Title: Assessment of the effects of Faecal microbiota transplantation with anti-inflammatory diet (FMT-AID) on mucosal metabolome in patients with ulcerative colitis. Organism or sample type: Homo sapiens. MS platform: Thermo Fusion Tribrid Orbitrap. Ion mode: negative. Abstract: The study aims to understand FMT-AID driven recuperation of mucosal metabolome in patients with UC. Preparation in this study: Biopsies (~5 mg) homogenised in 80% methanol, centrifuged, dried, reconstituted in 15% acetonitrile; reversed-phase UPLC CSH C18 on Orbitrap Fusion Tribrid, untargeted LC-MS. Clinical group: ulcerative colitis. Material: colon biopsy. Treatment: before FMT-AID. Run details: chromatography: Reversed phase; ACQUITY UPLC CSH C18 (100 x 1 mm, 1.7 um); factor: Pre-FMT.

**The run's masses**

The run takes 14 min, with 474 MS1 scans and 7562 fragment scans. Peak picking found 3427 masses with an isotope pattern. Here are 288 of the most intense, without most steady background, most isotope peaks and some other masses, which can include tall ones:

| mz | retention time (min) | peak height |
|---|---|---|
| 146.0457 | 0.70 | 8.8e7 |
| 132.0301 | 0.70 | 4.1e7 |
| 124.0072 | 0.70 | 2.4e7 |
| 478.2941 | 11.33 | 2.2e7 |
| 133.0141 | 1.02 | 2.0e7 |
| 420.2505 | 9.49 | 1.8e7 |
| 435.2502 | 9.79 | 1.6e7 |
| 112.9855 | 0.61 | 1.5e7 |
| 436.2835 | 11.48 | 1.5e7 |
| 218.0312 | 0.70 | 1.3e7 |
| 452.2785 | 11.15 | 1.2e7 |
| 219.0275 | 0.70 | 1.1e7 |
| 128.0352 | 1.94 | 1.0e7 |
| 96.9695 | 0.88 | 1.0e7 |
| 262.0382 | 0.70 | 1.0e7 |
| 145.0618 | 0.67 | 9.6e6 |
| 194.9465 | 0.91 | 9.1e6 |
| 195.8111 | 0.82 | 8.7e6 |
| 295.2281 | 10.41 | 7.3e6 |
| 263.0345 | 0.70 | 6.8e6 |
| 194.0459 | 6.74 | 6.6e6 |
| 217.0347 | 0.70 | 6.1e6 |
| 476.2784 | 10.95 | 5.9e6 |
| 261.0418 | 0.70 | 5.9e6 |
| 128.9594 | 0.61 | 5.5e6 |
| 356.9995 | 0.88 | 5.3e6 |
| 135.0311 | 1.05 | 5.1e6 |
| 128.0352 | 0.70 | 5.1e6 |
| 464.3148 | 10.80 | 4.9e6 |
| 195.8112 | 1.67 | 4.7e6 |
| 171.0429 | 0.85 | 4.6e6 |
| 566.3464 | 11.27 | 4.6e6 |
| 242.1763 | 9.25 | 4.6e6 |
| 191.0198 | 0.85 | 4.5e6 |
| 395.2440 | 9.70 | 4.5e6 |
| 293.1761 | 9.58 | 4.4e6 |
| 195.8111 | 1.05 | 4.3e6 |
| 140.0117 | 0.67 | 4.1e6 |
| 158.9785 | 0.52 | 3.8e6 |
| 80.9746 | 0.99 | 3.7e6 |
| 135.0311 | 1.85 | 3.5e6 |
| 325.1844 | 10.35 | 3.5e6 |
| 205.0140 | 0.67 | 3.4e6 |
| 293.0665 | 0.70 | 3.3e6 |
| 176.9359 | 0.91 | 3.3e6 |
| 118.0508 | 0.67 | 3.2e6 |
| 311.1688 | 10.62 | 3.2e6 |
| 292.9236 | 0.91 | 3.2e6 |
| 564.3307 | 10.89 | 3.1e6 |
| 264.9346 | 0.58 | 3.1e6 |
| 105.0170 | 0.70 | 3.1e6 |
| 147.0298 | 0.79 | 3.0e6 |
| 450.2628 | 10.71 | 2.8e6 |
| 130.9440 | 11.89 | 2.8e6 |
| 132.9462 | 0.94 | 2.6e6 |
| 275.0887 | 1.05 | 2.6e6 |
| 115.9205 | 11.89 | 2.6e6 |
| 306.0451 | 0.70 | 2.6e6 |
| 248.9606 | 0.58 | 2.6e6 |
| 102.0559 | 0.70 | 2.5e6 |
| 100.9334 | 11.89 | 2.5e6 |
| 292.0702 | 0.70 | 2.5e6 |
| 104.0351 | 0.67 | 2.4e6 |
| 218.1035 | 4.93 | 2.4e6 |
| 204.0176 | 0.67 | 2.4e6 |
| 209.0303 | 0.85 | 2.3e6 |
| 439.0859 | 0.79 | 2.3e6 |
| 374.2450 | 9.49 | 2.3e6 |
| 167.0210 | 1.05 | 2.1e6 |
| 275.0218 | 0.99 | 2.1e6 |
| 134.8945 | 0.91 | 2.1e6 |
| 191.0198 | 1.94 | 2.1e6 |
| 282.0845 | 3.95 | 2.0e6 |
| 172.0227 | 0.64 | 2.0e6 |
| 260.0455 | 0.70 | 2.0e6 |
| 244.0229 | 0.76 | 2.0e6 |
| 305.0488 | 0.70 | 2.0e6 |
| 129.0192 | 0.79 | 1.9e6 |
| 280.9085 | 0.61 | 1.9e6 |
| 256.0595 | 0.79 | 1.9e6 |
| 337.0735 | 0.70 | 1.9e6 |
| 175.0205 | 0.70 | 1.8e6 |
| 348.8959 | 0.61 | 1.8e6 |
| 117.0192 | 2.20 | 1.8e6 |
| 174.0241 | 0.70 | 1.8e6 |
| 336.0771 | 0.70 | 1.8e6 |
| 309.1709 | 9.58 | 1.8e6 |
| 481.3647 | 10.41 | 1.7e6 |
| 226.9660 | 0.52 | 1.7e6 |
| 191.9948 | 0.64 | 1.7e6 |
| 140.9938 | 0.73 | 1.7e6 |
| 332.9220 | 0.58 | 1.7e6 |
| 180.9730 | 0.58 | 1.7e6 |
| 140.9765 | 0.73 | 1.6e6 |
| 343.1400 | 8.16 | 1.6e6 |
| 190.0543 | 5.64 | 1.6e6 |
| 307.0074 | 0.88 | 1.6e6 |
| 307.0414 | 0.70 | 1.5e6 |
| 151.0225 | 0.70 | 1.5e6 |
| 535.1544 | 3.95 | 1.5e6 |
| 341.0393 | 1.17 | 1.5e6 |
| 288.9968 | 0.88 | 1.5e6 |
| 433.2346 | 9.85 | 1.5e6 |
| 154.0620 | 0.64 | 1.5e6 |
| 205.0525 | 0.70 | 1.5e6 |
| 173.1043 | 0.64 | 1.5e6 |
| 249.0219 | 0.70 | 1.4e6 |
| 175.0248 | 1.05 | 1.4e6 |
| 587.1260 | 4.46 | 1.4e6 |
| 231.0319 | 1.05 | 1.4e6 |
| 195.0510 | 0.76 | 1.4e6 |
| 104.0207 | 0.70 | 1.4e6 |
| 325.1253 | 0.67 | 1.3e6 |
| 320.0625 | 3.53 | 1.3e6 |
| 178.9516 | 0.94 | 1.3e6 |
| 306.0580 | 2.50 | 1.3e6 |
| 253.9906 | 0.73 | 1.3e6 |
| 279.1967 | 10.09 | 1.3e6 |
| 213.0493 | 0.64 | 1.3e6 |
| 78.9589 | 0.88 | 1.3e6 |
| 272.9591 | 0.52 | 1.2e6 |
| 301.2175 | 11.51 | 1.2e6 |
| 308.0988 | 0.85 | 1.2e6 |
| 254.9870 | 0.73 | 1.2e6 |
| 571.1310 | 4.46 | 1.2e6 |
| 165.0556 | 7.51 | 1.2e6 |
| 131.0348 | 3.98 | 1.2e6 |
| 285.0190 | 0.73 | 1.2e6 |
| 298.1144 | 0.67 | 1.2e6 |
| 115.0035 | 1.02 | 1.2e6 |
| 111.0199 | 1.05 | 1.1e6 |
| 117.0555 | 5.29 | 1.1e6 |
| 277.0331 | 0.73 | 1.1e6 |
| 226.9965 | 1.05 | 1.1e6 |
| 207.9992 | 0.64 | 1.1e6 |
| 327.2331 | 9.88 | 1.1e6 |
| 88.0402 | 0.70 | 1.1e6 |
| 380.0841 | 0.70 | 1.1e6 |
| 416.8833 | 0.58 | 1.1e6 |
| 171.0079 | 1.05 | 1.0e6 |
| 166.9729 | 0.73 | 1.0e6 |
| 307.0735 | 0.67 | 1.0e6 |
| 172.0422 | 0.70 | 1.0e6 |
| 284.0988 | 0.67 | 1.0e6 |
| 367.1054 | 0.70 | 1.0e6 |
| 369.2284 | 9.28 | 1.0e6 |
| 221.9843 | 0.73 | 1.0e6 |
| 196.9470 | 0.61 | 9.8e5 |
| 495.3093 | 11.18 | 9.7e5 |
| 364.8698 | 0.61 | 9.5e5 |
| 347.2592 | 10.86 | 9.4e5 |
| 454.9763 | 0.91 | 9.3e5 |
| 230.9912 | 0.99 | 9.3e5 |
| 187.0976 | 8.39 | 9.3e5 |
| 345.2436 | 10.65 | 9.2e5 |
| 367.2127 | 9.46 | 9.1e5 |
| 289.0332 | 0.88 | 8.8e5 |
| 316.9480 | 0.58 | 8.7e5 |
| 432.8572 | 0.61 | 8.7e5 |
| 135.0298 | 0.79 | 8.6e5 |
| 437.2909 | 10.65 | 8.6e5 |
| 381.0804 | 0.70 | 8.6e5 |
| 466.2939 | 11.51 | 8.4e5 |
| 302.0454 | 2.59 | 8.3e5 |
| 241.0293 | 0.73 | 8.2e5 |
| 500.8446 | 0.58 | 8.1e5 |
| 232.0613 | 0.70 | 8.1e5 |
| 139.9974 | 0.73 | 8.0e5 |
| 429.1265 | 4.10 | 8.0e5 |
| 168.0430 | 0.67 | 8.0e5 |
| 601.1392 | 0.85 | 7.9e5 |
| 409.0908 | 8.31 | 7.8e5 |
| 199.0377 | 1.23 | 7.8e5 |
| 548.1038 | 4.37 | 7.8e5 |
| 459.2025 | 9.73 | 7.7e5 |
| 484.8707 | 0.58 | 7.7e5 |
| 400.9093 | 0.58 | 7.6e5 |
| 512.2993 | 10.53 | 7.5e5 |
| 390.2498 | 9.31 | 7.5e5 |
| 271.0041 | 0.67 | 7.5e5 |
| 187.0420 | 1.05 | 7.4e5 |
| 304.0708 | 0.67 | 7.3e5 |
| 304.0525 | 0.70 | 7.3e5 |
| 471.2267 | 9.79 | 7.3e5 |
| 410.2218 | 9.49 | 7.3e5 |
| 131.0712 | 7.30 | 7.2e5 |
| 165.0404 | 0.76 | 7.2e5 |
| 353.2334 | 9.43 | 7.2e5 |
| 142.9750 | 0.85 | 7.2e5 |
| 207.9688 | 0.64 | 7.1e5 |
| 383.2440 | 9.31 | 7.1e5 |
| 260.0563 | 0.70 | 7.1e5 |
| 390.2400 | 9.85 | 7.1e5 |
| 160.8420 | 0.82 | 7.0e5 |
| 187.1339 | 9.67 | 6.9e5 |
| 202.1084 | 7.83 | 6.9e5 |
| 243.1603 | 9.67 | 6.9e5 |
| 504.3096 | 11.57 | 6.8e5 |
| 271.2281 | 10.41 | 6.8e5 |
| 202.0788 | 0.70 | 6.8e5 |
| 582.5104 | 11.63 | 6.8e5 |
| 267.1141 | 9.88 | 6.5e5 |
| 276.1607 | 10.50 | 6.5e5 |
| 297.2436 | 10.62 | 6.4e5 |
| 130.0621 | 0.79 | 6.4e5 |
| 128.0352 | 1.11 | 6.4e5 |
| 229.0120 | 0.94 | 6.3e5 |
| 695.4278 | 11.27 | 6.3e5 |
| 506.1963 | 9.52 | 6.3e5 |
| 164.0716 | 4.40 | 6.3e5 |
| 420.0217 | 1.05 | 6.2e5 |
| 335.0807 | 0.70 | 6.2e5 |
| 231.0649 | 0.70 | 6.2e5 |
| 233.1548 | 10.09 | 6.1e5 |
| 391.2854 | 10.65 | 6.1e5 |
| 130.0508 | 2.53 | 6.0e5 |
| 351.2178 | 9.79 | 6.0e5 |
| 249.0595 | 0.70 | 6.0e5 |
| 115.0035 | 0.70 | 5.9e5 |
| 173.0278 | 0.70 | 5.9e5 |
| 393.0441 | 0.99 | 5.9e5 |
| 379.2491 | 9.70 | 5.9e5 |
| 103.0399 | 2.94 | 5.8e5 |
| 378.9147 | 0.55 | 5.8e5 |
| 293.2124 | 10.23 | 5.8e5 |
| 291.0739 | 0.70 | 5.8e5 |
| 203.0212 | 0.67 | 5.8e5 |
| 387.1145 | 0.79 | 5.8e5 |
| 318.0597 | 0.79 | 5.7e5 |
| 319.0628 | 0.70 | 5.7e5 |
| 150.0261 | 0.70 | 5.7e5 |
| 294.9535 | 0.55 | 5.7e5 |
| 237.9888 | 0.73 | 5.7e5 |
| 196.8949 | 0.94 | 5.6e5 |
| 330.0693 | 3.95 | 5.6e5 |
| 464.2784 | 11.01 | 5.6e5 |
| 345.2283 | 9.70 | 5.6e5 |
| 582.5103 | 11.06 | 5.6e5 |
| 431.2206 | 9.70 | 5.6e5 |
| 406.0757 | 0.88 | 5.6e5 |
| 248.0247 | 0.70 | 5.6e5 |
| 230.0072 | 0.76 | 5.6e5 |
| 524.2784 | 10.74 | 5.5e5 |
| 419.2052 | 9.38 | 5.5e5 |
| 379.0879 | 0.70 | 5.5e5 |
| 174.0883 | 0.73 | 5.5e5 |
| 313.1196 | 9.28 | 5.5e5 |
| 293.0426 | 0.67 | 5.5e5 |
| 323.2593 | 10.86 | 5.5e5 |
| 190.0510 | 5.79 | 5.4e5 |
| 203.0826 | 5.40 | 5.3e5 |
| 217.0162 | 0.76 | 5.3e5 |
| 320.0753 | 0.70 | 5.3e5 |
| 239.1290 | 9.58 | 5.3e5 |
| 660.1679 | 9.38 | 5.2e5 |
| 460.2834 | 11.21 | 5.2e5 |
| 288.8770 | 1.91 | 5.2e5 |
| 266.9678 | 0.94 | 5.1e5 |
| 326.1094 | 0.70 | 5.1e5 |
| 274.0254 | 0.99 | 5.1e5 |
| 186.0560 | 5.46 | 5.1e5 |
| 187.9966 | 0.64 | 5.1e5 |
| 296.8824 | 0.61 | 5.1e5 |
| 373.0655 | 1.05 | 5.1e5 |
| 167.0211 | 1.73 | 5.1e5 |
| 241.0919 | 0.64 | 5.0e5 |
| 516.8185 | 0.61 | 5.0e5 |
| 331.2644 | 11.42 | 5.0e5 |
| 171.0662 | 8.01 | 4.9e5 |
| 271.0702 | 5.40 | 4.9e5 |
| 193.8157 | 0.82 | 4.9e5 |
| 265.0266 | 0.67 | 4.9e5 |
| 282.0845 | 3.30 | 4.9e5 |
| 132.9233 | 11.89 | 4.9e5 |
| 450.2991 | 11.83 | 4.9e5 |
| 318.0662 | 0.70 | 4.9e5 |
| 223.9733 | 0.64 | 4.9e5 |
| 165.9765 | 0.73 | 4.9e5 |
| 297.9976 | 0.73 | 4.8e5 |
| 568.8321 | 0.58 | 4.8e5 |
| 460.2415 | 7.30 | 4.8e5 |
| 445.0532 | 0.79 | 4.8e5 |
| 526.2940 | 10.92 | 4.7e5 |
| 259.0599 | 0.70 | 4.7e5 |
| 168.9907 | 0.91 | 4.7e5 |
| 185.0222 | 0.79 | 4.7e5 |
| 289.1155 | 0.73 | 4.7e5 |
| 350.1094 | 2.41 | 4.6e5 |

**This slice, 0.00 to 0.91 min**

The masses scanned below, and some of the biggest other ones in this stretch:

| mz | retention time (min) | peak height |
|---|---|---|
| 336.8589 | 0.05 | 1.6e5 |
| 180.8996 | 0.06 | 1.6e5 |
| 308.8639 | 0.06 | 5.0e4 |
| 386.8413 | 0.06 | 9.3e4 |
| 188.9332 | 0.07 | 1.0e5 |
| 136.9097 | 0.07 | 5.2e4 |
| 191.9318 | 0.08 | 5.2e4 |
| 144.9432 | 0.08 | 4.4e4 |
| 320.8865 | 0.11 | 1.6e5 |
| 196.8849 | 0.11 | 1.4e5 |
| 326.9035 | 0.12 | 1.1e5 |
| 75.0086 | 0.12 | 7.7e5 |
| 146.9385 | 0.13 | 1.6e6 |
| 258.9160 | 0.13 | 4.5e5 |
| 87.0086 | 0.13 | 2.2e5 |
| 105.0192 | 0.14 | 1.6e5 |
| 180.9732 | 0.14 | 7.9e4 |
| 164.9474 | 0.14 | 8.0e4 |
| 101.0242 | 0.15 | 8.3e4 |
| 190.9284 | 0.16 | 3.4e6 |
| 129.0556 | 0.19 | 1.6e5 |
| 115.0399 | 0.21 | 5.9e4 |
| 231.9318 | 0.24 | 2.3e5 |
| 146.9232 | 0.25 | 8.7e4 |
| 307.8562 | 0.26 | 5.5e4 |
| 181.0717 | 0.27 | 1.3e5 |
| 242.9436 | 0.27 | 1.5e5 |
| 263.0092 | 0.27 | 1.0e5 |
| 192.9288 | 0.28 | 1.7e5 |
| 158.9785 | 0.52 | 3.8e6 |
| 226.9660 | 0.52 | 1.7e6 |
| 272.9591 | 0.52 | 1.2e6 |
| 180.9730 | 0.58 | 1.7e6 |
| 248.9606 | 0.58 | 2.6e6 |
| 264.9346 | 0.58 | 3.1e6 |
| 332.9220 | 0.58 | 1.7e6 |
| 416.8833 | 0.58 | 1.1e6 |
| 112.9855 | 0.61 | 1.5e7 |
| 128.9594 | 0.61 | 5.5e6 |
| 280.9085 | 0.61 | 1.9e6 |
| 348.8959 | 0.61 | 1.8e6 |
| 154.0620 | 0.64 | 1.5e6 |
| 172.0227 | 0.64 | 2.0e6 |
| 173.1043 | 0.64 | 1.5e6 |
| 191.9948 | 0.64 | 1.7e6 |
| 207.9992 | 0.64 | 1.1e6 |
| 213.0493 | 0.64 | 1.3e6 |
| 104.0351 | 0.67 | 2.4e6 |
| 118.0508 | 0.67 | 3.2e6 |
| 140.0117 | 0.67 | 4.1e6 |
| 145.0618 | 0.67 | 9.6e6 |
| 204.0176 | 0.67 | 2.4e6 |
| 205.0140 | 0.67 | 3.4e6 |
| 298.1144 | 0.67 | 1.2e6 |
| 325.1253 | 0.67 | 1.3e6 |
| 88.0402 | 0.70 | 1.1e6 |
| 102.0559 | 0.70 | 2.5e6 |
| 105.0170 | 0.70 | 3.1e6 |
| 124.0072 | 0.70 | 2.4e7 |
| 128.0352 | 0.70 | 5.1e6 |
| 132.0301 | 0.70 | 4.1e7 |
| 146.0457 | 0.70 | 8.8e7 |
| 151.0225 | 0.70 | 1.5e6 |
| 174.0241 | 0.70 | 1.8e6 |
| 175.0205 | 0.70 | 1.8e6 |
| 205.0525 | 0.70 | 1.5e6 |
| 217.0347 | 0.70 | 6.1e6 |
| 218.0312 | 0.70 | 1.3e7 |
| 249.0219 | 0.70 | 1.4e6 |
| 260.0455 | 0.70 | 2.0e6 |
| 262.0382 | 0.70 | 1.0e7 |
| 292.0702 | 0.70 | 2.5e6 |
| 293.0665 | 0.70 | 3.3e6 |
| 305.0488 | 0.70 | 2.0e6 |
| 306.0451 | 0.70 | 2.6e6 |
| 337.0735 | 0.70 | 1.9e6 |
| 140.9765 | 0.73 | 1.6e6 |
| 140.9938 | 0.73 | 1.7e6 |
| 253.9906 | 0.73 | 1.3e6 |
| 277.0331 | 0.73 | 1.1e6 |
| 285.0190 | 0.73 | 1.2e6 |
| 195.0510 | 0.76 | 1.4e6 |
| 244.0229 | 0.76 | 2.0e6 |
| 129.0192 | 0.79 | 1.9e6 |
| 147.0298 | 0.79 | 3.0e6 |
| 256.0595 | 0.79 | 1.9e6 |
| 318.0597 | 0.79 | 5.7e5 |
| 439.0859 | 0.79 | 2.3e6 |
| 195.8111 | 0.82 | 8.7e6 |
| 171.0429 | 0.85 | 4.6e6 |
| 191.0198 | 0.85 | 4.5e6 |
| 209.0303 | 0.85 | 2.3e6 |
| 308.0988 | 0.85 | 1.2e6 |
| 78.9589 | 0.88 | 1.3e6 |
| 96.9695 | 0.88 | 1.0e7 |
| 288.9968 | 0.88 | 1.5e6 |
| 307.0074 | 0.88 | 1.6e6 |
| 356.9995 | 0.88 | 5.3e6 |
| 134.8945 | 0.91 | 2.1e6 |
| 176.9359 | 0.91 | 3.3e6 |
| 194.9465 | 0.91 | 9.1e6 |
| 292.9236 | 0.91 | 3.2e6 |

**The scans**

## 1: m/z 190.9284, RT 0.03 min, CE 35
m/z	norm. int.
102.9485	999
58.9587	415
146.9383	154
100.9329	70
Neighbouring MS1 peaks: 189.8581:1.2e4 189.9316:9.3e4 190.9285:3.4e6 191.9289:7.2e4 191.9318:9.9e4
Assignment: Likely inorganic or metal-containing ion. Estimated probability 0.80.

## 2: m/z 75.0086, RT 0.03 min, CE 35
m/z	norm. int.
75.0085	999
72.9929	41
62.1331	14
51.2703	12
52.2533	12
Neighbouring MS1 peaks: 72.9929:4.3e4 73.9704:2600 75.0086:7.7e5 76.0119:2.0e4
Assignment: The ion is C2H3O3-. This scan alone may not settle the call.

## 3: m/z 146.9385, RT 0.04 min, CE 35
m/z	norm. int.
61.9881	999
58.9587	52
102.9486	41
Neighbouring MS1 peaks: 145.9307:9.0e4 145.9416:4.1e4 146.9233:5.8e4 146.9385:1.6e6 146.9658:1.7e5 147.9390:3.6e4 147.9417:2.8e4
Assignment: Likely iron adduct ion: FeC2H3O4-. This scan alone may not settle the call. Estimated probability 0.94.

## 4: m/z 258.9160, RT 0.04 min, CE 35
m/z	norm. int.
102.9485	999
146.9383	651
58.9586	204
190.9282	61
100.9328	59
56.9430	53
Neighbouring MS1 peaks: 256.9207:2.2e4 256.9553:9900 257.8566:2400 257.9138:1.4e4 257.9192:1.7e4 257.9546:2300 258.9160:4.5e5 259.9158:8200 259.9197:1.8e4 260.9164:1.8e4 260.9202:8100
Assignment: Likely inorganic or metal-containing ion. Estimated probability 0.80.

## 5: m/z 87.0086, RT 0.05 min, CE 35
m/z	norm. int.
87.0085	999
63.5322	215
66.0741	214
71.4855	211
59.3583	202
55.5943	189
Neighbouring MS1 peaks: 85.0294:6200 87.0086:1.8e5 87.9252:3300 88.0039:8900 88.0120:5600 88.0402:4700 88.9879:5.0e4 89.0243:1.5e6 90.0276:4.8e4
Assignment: Ion formula probably C3H3O3-. Another ion of the same compound would help confirm this. Some main peaks are unassigned, so the spectrum may be mixed.

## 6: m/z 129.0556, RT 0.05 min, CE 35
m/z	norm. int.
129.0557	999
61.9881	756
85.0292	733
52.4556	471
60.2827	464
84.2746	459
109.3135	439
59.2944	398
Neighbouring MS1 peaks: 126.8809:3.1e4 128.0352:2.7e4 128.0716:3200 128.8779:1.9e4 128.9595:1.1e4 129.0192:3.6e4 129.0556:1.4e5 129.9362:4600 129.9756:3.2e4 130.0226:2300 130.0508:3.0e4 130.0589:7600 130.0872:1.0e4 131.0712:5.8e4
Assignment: The ion is C6H9O3-. This scan alone may not settle the call. Some main peaks are unassigned, so the spectrum may be mixed.

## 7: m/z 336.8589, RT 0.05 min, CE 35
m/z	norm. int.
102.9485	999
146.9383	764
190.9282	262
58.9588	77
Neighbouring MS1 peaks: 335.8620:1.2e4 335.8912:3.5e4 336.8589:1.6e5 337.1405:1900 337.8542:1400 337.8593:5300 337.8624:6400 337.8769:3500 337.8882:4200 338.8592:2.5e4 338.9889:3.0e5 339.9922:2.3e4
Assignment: Likely inorganic or metal-containing ion. Estimated probability 0.80.

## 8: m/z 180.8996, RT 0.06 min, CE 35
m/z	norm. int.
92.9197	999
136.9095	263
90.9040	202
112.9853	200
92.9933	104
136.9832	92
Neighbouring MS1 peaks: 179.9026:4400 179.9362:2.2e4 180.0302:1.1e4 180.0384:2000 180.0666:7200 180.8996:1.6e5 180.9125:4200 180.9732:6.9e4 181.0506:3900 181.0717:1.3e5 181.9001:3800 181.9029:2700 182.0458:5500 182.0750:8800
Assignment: Likely inorganic or metal-containing ion. Estimated probability 0.80. The spectrum may be mixed.

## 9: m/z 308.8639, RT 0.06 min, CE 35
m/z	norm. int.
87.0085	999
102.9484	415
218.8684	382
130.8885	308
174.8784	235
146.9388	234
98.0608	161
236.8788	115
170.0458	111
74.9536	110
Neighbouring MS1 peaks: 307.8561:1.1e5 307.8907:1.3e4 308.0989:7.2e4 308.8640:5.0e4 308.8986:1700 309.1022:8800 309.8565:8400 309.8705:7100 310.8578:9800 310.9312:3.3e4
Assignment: Likely inorganic or metal-containing ion. Estimated probability 0.80.

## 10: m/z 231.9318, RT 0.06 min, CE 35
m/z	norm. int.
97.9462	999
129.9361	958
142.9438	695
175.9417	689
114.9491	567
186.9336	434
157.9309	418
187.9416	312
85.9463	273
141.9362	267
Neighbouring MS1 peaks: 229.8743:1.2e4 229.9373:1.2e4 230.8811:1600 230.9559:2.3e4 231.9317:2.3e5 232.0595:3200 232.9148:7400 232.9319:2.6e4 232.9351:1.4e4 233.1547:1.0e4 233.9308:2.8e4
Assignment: Likely inorganic or metal-containing ion. Estimated probability 0.80.

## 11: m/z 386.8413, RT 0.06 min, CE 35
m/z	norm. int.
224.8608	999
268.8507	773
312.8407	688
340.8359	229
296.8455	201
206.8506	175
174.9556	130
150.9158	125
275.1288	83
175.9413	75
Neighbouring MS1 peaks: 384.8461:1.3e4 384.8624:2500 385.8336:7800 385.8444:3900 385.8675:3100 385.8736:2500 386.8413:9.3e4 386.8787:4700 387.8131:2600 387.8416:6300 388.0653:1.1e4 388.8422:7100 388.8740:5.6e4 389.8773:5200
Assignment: Likely inorganic or metal-containing ion. Estimated probability 0.80.

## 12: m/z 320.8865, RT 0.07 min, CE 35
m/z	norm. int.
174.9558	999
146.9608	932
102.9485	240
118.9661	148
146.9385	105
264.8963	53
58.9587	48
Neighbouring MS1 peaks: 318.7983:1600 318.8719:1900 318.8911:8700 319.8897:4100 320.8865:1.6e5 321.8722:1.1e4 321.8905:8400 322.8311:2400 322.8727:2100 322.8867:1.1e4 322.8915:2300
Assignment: Likely inorganic or metal-containing ion. Estimated probability 0.80.

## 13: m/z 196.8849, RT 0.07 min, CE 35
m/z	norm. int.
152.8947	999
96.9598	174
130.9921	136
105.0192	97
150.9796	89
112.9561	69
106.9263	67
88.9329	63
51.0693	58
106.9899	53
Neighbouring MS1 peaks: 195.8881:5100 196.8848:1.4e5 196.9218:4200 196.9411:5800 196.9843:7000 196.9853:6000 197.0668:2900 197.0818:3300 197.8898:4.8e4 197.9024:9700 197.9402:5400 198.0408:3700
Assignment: Likely inorganic or metal-containing ion. Estimated probability 0.80.

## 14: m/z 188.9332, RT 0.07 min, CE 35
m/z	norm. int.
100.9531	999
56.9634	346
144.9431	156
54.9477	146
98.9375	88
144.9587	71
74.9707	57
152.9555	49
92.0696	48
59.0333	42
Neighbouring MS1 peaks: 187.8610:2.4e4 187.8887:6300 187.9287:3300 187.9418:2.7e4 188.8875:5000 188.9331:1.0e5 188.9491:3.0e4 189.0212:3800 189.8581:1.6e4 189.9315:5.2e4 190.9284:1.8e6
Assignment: Likely inorganic or metal-containing ion. Estimated probability 0.80.

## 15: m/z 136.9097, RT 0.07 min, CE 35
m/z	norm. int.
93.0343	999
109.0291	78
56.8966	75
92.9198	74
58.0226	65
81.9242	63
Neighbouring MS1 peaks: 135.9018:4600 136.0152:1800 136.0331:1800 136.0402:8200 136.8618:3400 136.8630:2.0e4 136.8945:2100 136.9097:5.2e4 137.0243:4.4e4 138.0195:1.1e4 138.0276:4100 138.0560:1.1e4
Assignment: No annotation. The spectrum may be mixed.

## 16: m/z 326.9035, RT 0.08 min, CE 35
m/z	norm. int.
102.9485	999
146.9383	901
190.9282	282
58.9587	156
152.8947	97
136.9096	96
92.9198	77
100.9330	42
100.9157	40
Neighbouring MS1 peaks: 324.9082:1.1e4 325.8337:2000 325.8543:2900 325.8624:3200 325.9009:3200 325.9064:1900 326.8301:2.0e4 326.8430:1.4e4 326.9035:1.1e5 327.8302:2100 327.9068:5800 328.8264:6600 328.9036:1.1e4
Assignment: Likely inorganic or metal-containing ion. Estimated probability 0.80.

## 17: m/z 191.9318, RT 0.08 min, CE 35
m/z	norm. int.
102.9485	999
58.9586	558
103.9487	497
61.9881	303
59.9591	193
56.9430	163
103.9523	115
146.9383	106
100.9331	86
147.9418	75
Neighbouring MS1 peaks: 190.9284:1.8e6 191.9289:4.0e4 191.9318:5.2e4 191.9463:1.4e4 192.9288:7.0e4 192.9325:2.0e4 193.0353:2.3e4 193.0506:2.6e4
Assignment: Likely inorganic or metal-containing ion. Estimated probability 0.80. The spectrum may be mixed.

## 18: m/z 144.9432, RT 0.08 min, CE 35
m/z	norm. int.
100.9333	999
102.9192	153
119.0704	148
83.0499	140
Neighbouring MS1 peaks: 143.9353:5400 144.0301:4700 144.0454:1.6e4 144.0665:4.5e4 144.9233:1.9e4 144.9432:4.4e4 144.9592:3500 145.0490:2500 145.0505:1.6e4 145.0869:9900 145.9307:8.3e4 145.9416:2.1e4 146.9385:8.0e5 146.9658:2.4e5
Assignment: Likely inorganic or metal-containing ion. Estimated probability 0.65. The spectrum may be mixed.

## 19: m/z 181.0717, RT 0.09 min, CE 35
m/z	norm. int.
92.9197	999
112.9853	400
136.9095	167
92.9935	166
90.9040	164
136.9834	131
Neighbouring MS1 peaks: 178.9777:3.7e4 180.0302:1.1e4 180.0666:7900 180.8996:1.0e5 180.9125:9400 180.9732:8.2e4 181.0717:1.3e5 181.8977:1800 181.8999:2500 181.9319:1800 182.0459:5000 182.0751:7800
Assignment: Ion formula probably C6H13O6-. This spectrum alone may not be enough to confirm it. Some main peaks are unassigned, so the spectrum may be mixed. The spectrum may be mixed.

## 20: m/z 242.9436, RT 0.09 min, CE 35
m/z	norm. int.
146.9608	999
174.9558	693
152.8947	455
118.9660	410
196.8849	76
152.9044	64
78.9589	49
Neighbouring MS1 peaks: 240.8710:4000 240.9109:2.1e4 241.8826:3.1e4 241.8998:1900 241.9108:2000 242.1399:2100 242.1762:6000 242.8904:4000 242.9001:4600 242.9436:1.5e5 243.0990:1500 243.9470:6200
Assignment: Likely inorganic or metal-containing ion. Estimated probability 0.80.

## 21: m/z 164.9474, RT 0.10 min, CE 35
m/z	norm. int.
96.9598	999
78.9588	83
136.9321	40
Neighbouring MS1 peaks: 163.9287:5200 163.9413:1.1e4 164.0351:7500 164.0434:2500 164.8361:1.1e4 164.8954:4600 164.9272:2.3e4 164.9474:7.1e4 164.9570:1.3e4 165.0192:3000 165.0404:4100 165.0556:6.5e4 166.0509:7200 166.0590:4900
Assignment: Likely inorganic or metal-containing ion. Estimated probability 0.80. The spectrum may be mixed.

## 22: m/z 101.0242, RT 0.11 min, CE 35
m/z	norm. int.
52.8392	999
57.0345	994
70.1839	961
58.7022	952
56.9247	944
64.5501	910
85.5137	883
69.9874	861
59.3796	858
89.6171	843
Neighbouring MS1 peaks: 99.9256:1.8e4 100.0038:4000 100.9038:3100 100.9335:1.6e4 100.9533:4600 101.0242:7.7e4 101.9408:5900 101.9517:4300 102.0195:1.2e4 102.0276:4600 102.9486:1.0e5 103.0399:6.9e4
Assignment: Ion formula probably C4H5O3-. Some main peaks are unassigned, so the spectrum may be mixed.

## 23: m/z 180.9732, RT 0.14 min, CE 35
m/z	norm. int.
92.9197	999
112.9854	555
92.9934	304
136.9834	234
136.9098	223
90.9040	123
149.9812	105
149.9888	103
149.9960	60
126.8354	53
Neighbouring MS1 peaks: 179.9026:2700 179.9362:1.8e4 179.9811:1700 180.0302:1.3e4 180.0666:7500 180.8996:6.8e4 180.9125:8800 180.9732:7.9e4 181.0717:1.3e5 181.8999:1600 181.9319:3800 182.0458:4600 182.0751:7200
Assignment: Ion formula probably C3HF3NaO4-. Another ion of the same compound would help confirm this. Some main peaks are unassigned, so the spectrum may be mixed. The spectrum may be mixed.

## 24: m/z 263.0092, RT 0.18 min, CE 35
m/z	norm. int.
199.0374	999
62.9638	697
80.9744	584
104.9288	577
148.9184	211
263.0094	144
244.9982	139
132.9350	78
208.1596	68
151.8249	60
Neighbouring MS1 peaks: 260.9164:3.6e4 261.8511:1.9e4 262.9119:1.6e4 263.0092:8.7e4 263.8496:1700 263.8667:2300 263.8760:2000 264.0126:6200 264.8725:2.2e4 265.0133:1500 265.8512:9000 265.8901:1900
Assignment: Tentative formulas, best first: C5H13O8P2- 0.94. If right, neutral C5H14O8P2, [M-H]-. Under C5H13O8P2-: fragments: 244.9982 C5H11O7P2-, 80.9744 H2O3P-. Neutral losses: H2O to 244.9982.

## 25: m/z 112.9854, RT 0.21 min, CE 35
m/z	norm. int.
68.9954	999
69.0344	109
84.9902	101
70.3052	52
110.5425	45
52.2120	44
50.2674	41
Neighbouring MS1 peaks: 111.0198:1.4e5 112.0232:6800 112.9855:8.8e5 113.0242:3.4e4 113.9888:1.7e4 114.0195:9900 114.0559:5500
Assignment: [M-H]- of C2HF3O2, probably Trifluoroacetic acid, O=C(O)C(F)(F)F. Estimated probability 0.81. Likely class: Carboxylic acids and derivatives.
Chance of each structure for C2HF3O2 [M-H]-:
  Trifluoroacetic acid, O=C(O)C(F)(F)F, p=0.81
  other, p=0.19
Peak formulas, by exact mass:
  68.9954: CF3- loss of CO2
  84.9902: CF3O- loss of CO

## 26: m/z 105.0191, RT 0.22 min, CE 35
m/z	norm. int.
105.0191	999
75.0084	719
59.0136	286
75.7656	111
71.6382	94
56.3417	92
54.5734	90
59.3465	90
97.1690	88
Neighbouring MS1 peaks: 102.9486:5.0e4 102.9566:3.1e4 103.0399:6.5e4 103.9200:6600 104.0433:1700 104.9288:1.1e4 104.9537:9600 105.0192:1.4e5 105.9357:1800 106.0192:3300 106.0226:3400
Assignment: The ion is C3H5O4-. Estimated probability 0.99. Likely class: Organooxygen compounds.
Peak formulas, by exact mass:
  59.0136: C2H3O2- loss of CH2O2
  75.0084: C2H3O3- loss of CH2O
  105.0191: C3H5O4- precursor

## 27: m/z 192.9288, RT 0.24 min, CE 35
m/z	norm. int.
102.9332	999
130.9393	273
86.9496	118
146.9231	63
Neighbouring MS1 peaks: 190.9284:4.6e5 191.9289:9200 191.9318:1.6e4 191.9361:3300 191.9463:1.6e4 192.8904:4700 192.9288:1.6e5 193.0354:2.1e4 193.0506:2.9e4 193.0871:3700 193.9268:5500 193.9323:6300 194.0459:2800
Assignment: Likely inorganic or metal-containing ion. Estimated probability 0.80.

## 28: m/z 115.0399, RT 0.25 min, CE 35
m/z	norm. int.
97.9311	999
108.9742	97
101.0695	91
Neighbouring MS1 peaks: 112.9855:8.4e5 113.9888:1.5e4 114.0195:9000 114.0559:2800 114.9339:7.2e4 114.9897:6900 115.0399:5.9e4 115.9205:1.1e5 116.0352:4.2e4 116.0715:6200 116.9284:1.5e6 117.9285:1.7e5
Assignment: Ion formula probably C5H7O3-. Some main peaks are unassigned, so the spectrum may be mixed. The spectrum may be mixed.

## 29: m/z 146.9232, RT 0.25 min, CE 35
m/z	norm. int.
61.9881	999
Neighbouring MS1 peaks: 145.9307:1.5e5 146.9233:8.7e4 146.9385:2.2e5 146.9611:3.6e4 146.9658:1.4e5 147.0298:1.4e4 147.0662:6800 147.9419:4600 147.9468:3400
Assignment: Likely inorganic or metal-containing ion. This scan alone may not settle the call. Estimated probability 0.78. The spectrum may be mixed.

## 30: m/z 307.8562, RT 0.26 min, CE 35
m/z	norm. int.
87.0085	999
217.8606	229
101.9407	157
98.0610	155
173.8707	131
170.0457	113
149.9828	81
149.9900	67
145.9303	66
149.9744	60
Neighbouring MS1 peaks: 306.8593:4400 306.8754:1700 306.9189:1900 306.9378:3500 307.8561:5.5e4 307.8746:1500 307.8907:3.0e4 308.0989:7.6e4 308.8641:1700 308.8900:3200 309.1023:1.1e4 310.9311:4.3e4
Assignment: Likely inorganic or metal-containing ion. Estimated probability 0.80. The spectrum may be mixed.

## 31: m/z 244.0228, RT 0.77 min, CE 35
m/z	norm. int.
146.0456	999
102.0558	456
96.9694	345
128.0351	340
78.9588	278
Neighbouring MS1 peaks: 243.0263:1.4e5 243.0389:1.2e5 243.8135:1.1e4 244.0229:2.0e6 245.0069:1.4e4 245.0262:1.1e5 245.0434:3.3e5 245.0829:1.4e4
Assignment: Ion formula probably C5H11NO8P-. Estimated probability 0.72. Likely class: Carboxylic acids and derivatives.
Peak formulas, by exact mass:
  78.9588: O3P-
  96.9694: H2O4P-
  102.0558: C4H8NO2-
  128.0351: C5H6NO3-
  146.0456: C5H8NO4- loss of H3PO4

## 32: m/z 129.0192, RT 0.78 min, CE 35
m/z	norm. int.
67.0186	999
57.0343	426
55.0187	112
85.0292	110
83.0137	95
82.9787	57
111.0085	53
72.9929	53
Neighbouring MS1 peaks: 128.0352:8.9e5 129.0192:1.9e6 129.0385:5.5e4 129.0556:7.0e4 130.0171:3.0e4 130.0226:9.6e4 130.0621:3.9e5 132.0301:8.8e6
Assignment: The ion is C5H5O4-. Estimated probability 1.00.
Peak formulas, by exact mass:
  55.0187: C3H3O- loss of C2H2O3
  57.0343: C3H5O- loss of C2O3
  67.0186: C4H3O- loss of CH2O3
  72.9929: C2HO3- loss of C3H4O
  83.0137: C4H3O2- loss of CH2O2
  85.0292: C4H5O2- loss of CO2
  111.0085: C5H3O3- loss of H2O

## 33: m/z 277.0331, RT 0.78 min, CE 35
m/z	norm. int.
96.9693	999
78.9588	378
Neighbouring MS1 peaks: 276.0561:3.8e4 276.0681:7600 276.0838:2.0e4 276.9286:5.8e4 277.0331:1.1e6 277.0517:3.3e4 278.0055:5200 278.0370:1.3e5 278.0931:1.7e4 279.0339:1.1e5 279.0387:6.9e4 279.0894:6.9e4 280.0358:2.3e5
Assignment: Ion C6H14O10P-, likely [M-H]- of C6H15O10P; structure open. Estimated probability 0.98.
Chance of each structure:
  O=P(O)(O)OC(O)C(O)C(O)C(O)C(O)CO as [M-H]-, p=0.29
  Xylitol 5-phosphate, O=P(O)(O)OCC(O)C(O)C(O)CO as [M+HCOO]-, p=0.16
  O=P(O)(O)OCC(O)C(O)C(O)C(O)C(O)O as [M-H]- (in silico), p=0.03
  other, p=0.52
Peak formulas, by exact mass:
  78.9588: O3P-
  96.9693: H2O4P-

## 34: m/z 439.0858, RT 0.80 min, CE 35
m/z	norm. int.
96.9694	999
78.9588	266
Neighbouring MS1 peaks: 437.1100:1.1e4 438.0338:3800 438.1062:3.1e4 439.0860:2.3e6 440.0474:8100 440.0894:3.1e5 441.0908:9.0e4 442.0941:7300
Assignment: Ion C12H24O15P-, likely [M-H]- of C12H25O15P; structure open. Estimated probability 0.98.
Peak formulas, by exact mass:
  78.9588: O3P-
  96.9694: H2O4P-

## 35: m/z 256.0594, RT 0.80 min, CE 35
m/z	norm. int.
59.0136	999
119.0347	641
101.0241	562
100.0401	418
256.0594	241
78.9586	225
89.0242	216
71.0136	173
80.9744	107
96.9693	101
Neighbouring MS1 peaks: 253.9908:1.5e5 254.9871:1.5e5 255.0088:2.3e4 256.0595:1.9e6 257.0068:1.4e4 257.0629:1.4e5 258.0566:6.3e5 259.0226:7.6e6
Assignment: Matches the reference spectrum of N-acetylglucosamine. Formula C8H15NO6, ion [M+Cl]-, structure CC(O)=NC1C(O)OC(CO)C(O)C1O. A positional isomer or stereoisomer could give the same spectrum. Compound class: Organooxygen compounds.
Peak formulas, by exact mass:
  59.0136: C2H3O2- acetate or sugar cross-ring ion
  71.0136: C3H3O2-
  89.0242: C3H5O3-
  100.0401: C4H6NO2-
  101.0241: C4H5O3-
  119.0347: C4H7O4-
  256.0594: C8H15ClNO6- precursor

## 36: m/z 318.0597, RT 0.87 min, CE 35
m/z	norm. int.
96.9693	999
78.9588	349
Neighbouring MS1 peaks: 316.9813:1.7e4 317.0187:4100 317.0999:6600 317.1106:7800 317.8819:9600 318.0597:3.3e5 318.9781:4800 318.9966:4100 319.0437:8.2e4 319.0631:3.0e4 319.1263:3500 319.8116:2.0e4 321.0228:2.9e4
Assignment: The ion is C8H17NO10P-. Estimated probability 0.99.
Peak formulas, by exact mass:
  78.9588: O3P-
  96.9693: H2O4P-

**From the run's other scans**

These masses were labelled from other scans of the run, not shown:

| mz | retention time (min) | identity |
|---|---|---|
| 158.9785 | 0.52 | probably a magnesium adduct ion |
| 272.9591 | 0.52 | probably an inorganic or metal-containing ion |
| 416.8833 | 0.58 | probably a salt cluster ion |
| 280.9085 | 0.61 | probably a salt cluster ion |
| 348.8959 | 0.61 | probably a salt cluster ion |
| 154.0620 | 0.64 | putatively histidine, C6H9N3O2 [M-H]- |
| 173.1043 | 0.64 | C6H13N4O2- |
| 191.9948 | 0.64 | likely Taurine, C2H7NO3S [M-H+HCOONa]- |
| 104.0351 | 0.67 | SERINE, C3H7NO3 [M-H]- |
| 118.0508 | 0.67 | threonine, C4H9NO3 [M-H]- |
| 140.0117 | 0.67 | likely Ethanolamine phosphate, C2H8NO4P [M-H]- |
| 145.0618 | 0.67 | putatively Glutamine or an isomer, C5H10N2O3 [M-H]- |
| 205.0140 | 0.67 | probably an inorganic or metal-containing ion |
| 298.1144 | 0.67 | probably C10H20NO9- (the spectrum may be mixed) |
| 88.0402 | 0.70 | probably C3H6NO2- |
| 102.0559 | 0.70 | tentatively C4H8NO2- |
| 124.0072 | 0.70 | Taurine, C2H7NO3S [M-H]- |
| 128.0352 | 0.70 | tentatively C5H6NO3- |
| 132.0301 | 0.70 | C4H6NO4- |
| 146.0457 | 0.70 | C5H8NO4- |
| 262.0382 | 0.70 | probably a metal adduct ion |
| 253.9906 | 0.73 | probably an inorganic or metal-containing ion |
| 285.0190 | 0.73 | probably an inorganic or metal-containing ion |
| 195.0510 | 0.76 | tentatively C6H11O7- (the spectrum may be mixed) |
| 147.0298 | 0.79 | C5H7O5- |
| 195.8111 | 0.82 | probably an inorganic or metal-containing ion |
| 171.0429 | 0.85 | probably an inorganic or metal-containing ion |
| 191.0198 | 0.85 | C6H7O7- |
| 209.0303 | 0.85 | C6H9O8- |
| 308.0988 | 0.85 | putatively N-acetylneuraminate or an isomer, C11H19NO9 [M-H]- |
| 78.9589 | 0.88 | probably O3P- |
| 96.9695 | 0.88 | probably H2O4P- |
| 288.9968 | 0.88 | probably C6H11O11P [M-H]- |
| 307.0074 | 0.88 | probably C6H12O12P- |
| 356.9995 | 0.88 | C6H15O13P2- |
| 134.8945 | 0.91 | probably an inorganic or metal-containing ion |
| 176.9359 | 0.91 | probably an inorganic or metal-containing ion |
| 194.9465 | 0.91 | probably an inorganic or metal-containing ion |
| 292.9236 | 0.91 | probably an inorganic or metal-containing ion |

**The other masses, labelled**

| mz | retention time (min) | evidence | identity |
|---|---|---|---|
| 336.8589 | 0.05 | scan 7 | probably an inorganic or metal-containing ion |
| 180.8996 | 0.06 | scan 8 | probably an inorganic or metal-containing ion |
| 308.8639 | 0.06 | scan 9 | probably an inorganic or metal-containing ion |
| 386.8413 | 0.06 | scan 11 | probably an inorganic or metal-containing ion |
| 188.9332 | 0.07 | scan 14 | probably an inorganic or metal-containing ion |
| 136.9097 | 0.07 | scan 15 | unknown |
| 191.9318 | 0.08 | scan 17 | probably an inorganic or metal-containing ion |
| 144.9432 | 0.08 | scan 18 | probably an inorganic or metal-containing ion |
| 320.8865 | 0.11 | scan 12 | probably an inorganic or metal-containing ion |
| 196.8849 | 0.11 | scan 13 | probably an inorganic or metal-containing ion |
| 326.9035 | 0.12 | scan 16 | probably an inorganic or metal-containing ion |
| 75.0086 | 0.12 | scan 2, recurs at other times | probably C2H3O3- (perhaps background, or a peak's tail) |
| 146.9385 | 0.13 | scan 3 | probably an iron adduct ion |
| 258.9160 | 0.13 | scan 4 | probably an inorganic or metal-containing ion |
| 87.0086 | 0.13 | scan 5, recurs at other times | tentatively C3H3O3- (the spectrum may be mixed) (perhaps background, or a peak's tail) |
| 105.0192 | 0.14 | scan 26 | C3H5O4- |
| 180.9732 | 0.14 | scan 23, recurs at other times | tentatively C3HF3NaO4- (the spectrum may be mixed) (perhaps background, or a peak's tail) |
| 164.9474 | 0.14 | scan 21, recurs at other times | probably an inorganic or metal-containing ion (perhaps background, or a peak's tail) |
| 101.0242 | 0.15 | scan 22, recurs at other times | tentatively C4H5O3- (the spectrum may be mixed) (perhaps background, or a peak's tail) |
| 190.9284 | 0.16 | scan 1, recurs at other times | probably an inorganic or metal-containing ion (perhaps background, or a peak's tail) |
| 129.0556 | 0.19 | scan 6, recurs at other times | probably C6H9O3- (the spectrum may be mixed) (perhaps background, or a peak's tail) |
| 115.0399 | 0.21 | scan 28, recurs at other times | tentatively C5H7O3- (the spectrum may be mixed) (perhaps background, or a peak's tail) |
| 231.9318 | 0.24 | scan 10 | probably an inorganic or metal-containing ion |
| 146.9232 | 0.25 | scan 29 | probably an inorganic or metal-containing ion |
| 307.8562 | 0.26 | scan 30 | probably an inorganic or metal-containing ion |
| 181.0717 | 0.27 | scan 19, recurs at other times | tentatively C6H13O6- (the spectrum may be mixed) (perhaps background, or a peak's tail) |
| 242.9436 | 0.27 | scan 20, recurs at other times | probably an inorganic or metal-containing ion (perhaps background, or a peak's tail) |
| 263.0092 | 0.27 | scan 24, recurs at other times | unknown (perhaps background, or a peak's tail) |
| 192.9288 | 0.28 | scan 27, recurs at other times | probably an inorganic or metal-containing ion (perhaps background, or a peak's tail) |
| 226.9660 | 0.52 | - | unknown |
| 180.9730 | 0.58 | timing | probably [M-H+HCOONa]- of the molecule that gives 112.9855 (likely Trifluoroacetic acid), usually a lab contaminant |
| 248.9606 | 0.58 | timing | probably [2M+Na-2H]- of the molecule that gives 112.9855 (likely Trifluoroacetic acid), usually a lab contaminant |
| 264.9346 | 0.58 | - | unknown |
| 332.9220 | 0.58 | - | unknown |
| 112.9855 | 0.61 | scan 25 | likely Trifluoroacetic acid, C2HF3O2 [M-H]-, usually a lab contaminant |
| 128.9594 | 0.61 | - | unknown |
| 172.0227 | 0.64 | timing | probably [M-H+HCOONa]- of the molecule that gives 104.0351 (SERINE) |
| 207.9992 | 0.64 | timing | probably [M-H+HCOONa]- of the molecule that gives 140.0117 (likely Ethanolamine phosphate) |
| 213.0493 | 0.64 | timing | probably [M-H+HCOONa]- of the molecule that gives 145.0618 (putatively Glutamine or an isomer) |
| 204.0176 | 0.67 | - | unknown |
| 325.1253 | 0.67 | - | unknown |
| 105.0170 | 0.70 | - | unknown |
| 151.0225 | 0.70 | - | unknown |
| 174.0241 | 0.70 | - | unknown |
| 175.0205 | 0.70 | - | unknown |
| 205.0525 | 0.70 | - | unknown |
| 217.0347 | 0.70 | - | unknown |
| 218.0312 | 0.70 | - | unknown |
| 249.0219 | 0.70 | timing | probably [2M-H]- of the molecule that gives 124.0072 (Taurine) |
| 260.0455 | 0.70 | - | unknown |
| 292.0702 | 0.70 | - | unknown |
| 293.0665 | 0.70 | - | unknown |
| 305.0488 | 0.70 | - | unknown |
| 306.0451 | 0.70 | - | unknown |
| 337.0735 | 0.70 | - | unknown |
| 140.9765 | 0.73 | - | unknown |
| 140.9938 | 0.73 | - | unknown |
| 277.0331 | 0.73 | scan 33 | probably C6H15O10P [M-H]- |
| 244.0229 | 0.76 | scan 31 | tentatively C5H11NO8P- |
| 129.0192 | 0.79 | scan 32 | C5H5O4- |
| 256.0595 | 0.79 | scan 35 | putatively N-acetylglucosamine, C8H15NO6 [M+Cl]- |
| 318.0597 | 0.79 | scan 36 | C8H17NO10P- |
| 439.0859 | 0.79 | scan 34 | probably C12H25O15P [M-H]- |

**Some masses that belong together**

- At 0.61 min, 3 masses probably come from one molecule, likely Trifluoroacetic acid (C2HF3O2), usually a lab contaminant: 112.9855 [M-H]-, 180.9730 [M-H+HCOONa]- and 248.9606 [2M+Na-2H]-.
- At 0.67 min, 2 masses probably come from one molecule, putatively Glutamine or an isomer (C5H10N2O3): 145.0618 [M-H]- and 213.0493 [M-H+HCOONa]-.
- At 0.67 min, 2 masses probably come from one molecule, likely Ethanolamine phosphate (C2H8NO4P): 140.0117 [M-H]- and 207.9992 [M-H+HCOONa]-.
- At 0.67 min, 2 masses probably come from one molecule, SERINE (C3H7NO3): 104.0351 [M-H]- and 172.0227 [M-H+HCOONa]-.
- At 0.70 min, 2 masses probably come from one molecule, Taurine (C2H7NO3S): 124.0072 [M-H]- and 249.0219 [2M-H]-.